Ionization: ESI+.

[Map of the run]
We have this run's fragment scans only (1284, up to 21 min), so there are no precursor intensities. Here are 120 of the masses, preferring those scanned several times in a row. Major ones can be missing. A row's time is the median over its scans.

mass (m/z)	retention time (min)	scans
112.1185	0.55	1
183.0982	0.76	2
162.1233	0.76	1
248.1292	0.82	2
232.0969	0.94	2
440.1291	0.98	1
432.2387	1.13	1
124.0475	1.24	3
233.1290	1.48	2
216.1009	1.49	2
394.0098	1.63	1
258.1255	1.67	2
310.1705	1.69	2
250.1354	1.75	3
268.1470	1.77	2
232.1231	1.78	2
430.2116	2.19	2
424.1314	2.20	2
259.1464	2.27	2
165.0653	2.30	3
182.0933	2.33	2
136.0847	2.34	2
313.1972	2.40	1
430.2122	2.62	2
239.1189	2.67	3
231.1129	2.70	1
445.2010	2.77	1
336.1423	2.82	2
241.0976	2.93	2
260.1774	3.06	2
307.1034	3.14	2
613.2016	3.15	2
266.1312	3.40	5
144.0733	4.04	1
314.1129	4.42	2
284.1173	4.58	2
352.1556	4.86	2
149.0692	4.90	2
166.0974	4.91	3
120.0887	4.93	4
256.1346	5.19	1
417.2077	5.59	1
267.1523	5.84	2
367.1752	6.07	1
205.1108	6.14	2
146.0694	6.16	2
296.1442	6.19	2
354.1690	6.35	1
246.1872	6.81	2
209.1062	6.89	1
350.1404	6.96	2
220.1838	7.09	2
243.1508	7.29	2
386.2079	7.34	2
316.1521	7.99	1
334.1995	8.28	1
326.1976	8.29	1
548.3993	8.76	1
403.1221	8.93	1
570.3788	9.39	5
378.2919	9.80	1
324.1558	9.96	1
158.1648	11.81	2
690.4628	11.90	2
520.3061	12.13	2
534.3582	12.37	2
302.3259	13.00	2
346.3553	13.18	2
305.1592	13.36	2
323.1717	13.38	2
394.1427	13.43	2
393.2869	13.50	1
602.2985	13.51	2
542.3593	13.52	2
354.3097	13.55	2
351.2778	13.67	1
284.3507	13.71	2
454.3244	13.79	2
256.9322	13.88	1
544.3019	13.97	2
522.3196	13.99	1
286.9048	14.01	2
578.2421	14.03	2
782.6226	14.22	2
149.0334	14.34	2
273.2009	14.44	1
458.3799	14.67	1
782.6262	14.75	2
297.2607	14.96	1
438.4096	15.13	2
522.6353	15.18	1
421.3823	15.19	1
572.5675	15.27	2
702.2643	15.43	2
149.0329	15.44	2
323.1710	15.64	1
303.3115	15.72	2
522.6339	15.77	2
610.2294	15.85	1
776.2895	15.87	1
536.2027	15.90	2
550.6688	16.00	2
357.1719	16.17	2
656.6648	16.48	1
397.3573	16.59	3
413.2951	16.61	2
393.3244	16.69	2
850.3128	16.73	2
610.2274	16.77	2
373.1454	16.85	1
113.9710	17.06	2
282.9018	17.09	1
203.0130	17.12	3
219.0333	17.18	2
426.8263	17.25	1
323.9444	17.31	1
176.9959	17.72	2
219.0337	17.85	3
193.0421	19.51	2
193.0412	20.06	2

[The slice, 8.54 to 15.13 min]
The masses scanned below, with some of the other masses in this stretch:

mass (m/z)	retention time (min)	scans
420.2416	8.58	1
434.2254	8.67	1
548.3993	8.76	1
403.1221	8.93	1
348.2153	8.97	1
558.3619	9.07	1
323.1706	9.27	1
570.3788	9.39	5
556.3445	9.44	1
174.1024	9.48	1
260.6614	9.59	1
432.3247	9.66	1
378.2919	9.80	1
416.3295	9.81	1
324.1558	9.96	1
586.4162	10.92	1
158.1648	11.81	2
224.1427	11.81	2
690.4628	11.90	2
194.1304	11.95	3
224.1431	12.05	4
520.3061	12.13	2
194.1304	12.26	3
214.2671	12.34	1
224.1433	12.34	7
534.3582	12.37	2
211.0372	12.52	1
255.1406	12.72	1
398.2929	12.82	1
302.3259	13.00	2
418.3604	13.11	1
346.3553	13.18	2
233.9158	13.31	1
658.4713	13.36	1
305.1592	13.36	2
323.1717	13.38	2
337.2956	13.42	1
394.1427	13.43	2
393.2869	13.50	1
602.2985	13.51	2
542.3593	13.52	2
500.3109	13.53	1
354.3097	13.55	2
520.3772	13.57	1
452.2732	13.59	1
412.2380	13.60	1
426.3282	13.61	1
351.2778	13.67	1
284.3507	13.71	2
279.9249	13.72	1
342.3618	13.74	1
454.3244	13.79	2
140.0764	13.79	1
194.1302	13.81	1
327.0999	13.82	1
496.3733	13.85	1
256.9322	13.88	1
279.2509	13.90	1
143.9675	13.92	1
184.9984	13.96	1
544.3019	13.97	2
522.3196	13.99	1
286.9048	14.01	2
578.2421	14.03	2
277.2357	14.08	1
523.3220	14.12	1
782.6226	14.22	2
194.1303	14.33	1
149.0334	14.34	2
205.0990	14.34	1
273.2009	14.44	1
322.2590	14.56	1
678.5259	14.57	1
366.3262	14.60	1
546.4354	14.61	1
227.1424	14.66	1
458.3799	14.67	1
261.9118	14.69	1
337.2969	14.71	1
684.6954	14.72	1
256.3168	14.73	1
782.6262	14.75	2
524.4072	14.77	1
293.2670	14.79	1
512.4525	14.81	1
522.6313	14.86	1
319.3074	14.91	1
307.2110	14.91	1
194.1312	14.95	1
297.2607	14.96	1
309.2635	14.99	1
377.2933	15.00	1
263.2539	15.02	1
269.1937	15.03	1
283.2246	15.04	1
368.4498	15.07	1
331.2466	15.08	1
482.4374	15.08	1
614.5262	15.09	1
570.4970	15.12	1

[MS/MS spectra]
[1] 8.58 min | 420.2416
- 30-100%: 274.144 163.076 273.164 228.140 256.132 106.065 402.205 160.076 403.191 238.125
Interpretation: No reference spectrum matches. Formula: undetermined.

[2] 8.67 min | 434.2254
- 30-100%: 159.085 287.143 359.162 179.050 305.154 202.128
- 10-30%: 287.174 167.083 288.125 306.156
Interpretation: Ion formula probably C23H32NO7+. This scan alone may not settle the call.

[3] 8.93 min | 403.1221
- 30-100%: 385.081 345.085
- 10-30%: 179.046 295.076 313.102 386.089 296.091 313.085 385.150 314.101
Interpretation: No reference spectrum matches. Ranked ion formulas (unconfirmed): C16H23N2O8S+ 0.13. Losses from the precursor: NH3 to 386.089.

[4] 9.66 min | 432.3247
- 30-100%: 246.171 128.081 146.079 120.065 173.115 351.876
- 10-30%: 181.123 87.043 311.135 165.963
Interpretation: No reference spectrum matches. Formula: undetermined. By mass alone: 120.065 C4H10NO3+, 87.043 C4H7O2+.

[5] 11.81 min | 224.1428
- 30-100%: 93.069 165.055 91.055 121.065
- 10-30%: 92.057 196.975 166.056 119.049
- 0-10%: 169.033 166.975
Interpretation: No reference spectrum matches. Ranked ion formulas (unconfirmed): C11H18N3O2+ 0.09.

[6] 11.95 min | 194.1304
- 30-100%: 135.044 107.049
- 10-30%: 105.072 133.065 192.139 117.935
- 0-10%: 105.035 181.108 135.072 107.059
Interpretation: Ion formula C10H16N3O+; adduct and structure open. This scan alone may not settle the call.

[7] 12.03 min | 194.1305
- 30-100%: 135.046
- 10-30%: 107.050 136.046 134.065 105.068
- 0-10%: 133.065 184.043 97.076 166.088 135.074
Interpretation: Ion formula C10H16N3O+; adduct and structure open. This scan alone may not settle the call. Some main peaks are unassigned, so the spectrum may be mixed.

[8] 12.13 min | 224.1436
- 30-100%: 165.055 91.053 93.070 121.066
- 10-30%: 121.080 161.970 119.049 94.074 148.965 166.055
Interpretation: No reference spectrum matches. Ranked ion formulas (unconfirmed): C8H22N3O2S+ 0.09.

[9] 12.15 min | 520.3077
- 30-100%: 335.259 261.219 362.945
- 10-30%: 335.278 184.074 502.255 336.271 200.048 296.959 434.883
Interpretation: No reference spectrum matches. Formula: undetermined.

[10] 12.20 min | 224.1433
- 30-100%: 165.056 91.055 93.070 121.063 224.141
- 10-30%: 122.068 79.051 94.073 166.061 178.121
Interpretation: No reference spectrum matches. Formula: undetermined.

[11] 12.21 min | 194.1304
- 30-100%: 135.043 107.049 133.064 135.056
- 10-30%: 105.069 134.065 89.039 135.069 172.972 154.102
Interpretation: Ion formula probably C10H16N3O+. Estimated probability 0.54.
Peak formulas, by exact mass:
  89.039: C7H5+ loss of C3H11N3O
  105.069: C8H9+ loss of C2H7N3O
  107.049: C7H7O+ loss of C3H9N3
  133.064: C9H9O+ loss of CH7N3
  135.056: C7H7N2O+ loss of C3H9N

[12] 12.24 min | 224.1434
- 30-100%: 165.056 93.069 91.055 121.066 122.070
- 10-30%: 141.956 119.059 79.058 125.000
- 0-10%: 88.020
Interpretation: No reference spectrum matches. Ranked ion formulas (unconfirmed): C16H18N+ 0.44.

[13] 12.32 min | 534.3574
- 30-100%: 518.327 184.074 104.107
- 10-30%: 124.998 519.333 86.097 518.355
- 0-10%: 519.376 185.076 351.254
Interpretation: [M+H]+ of LPC 19:2, C27H52NO7P (rule-based lipid annotation). The chain is known only by its carbons and double bonds.
Peak formulas, by exact mass:
  86.097: C5H12N+
  104.107: C5H14NO+
  124.998: C2H6O4P+
  351.254: C21H35O4+
  518.327: C26H49NO7P+ loss of CH4

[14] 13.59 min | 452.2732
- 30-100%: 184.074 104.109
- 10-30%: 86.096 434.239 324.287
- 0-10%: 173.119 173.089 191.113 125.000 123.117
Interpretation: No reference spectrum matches. Formula: undetermined. By mass alone: 104.109 C5H14NO+, 86.096 C5H12N+. Often a marker: 104.109 (choline); isomers are possible.

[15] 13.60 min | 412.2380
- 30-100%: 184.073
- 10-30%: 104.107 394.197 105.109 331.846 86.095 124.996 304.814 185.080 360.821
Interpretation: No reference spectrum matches. Ranked ion formulas (unconfirmed): C21H34NO7+ 0.13. By mass alone: 104.107 C5H14NO+, 86.095 C5H12N+. Often a marker: 104.107 (choline); isomers are possible.

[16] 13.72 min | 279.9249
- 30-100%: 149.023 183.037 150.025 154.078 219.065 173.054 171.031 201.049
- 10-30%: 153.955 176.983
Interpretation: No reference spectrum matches. Formula: undetermined.

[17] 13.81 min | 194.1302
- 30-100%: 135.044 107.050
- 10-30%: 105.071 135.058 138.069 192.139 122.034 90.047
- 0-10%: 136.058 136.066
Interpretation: Ion formula probably C10H16N3O+. This spectrum alone may not be enough to confirm it.

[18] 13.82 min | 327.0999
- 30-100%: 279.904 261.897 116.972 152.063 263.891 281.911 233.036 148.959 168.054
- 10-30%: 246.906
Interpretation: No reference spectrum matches. Formula: undetermined.

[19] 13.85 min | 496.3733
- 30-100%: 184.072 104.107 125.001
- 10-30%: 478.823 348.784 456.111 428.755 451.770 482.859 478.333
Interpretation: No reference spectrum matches. Formula: undetermined. By mass alone: 104.107 C5H14NO+. Often a marker: 104.107 (choline); isomers are possible.

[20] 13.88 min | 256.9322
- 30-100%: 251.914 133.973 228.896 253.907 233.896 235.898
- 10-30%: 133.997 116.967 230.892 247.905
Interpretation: Ion formula probably C4H9Cl3O4P+. Some main peaks are unassigned, so the spectrum may be mixed.

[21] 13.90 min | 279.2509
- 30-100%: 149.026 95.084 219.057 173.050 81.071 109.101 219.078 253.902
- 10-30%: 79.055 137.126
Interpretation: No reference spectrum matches. Formula: undetermined.

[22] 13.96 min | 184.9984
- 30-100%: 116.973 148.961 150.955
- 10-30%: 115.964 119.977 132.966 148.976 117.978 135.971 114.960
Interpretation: Likely inorganic or metal-containing ion. This scan alone may not settle the call. Estimated probability 0.78.

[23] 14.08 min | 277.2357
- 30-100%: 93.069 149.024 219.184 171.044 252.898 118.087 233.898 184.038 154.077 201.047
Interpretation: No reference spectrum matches. Formula: undetermined.

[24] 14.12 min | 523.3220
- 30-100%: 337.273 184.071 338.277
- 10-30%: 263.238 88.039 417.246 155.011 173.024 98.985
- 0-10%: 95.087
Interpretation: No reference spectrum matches. Formula: undetermined. By mass alone: 95.087 C7H11+, 88.039 C3H6NO2+.

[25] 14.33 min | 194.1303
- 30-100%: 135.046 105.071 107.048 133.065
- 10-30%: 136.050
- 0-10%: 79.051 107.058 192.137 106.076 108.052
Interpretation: Ion formula probably C10H16N3O+. This spectrum alone may not be enough to confirm it. Estimated probability 0.72.
Peak formulas, by exact mass:
  105.071: C8H9+ loss of C2H7N3O
  107.048: C7H7O+ loss of C3H9N3
  133.065: C9H9O+ loss of CH7N3
Chance of each structure for C10H15N3O [M+H]+:
  Guanoxyfen, N=C(N)NCCCOc1ccccc1 (0.28)
  N-[2-(1H-imidazol-5-yl)ethyl]-3-methylbut-2-enamide, CC(C)=CC(=O)NCCc1cnc[nH]1 (0.06)
  not listed (0.66)

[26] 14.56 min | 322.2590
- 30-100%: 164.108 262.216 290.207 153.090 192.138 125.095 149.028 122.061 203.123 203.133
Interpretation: Ion formula probably C16H36NO5+. This spectrum alone may not be enough to confirm it. Some main peaks are unassigned, so the spectrum may be mixed.

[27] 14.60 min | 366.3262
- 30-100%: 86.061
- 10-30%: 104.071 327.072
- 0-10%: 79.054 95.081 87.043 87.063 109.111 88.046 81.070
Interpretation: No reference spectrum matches. Formula: undetermined. By mass alone: 104.071 C4H10NO2+, 87.043 C4H7O2+, 86.061 C4H8NO+.

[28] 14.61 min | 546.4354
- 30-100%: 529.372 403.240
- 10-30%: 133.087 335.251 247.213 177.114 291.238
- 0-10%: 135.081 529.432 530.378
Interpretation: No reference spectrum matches. Formula: undetermined.

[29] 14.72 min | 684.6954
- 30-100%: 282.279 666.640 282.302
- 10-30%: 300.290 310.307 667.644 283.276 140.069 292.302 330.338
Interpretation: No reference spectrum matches. Formula: undetermined.

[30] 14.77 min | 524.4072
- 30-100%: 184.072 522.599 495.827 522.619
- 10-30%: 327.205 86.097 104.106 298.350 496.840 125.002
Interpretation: Ion C27H59NO6P+, likely [M+H]+ of C27H58NO6P; structure open.

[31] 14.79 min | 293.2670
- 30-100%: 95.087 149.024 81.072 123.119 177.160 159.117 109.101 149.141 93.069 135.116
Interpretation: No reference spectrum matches. Formula: undetermined. By mass alone: 149.141 C5H17N4O+.

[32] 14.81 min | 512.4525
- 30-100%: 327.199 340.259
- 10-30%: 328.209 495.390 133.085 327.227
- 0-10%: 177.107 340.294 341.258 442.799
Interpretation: Ion formula probably C34H58NO2+. Some main peaks are unassigned, so the spectrum may be mixed.

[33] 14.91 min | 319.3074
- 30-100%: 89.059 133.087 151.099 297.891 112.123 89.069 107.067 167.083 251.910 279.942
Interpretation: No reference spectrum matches. Formula: undetermined. By mass alone: 89.059 C4H9O2+. Often a marker: 89.059 (polyethylene glycol unit); isomers are possible.

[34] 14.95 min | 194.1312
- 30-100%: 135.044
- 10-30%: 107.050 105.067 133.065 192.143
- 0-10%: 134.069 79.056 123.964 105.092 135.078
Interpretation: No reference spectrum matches. Ranked ion formulas (unconfirmed): C8H21NO2P+ 0.14. By mass alone: 79.056 C6H7+.

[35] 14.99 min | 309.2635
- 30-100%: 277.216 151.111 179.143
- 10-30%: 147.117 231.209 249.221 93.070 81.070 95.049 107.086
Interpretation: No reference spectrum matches. Formula: undetermined. By mass alone: 107.086 C8H11+.

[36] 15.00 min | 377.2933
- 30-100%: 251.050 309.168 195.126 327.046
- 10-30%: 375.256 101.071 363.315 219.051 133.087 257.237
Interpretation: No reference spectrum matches. Formula: undetermined. By mass alone: 101.071 C4H9N2O+.

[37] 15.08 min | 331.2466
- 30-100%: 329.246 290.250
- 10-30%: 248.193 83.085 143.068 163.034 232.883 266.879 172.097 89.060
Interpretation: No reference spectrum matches. Formula: undetermined. By mass alone: 89.060 C4H9O2+, 83.085 C6H11+. Often a marker: 89.060 (polyethylene glycol unit); isomers are possible.

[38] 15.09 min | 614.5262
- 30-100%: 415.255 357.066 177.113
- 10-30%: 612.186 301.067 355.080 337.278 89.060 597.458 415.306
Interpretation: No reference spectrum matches. Formula: undetermined. By mass alone: 89.060 C4H9O2+. Often a marker: 89.060 (polyethylene glycol unit); isomers are possible.

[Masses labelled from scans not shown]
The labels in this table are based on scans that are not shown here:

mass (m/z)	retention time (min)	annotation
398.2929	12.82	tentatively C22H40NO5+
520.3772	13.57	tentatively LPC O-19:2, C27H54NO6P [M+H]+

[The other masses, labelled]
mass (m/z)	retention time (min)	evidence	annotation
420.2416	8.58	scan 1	unknown
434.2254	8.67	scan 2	tentatively C23H32NO7+
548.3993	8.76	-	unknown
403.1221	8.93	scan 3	unknown
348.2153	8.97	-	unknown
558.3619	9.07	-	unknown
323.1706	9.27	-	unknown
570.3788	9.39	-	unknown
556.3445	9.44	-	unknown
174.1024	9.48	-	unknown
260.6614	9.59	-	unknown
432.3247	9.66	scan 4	unknown
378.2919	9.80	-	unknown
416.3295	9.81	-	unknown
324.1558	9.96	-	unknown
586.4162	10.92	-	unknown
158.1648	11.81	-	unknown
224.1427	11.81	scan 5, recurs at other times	unknown (perhaps background, or a peak's tail)
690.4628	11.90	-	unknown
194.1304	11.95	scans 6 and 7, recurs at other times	probably C10H16N3O+ (perhaps background, or a peak's tail)
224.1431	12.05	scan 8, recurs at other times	unknown (perhaps background, or a peak's tail)
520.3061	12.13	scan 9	unknown
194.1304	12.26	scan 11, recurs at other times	tentatively C10H16N3O+ (perhaps background, or a peak's tail)
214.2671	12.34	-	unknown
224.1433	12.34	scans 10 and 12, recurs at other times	unknown (perhaps background, or a peak's tail)
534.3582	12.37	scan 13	LPC 19:2, C27H52NO7P [M+H]+
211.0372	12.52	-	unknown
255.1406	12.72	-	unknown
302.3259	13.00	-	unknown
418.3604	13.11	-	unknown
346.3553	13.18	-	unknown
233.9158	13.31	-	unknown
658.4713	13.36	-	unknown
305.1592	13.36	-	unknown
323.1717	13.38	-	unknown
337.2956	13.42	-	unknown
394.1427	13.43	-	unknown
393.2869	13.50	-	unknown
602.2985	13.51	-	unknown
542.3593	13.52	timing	probably [M+Na]+ of the molecule that gives 520.3772 (tentatively LPC O-19:2)
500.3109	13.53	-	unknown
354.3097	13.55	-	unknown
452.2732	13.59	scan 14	unknown
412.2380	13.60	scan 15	unknown
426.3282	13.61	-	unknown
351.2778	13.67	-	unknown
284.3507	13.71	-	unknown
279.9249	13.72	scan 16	unknown
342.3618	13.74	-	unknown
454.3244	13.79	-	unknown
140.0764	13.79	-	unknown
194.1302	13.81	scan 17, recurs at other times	tentatively C10H16N3O+ (perhaps background, or a peak's tail)
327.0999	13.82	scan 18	unknown
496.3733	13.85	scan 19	unknown
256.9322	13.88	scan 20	tentatively C4H9Cl3O4P+ (the spectrum may be mixed)
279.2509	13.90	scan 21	unknown
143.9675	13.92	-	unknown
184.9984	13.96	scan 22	probably an inorganic or metal-containing ion
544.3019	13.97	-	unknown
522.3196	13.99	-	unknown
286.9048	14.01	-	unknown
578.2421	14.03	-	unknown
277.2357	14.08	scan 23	unknown
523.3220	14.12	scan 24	unknown
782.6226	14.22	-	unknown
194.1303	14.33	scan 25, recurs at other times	tentatively C10H16N3O+ (perhaps background, or a peak's tail)
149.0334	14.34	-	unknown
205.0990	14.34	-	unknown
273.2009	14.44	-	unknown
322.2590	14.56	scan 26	tentatively C16H36NO5+ (the spectrum may be mixed)
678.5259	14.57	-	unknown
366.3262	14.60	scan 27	unknown
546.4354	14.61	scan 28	unknown
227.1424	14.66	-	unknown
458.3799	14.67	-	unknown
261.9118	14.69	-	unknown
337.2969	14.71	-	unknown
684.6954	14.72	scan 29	unknown
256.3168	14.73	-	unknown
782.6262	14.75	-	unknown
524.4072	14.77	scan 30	probably C27H58NO6P [M+H]+
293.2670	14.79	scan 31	unknown
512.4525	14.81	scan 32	tentatively C34H58NO2+ (the spectrum may be mixed)
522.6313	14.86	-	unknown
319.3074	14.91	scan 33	unknown
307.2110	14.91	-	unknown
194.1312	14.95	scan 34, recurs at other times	unknown (perhaps background, or a peak's tail)
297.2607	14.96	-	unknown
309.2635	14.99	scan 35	unknown
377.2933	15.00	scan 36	unknown
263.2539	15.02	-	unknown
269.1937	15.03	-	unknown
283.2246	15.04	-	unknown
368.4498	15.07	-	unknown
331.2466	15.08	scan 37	unknown
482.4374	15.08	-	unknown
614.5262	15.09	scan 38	unknown
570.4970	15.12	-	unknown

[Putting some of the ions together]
- At 13.57 min, 2 masses probably come from one molecule, tentatively LPC O-19:2 (C27H54NO6P): 520.3772 [M+H]+ and 542.3593 [M+Na]+.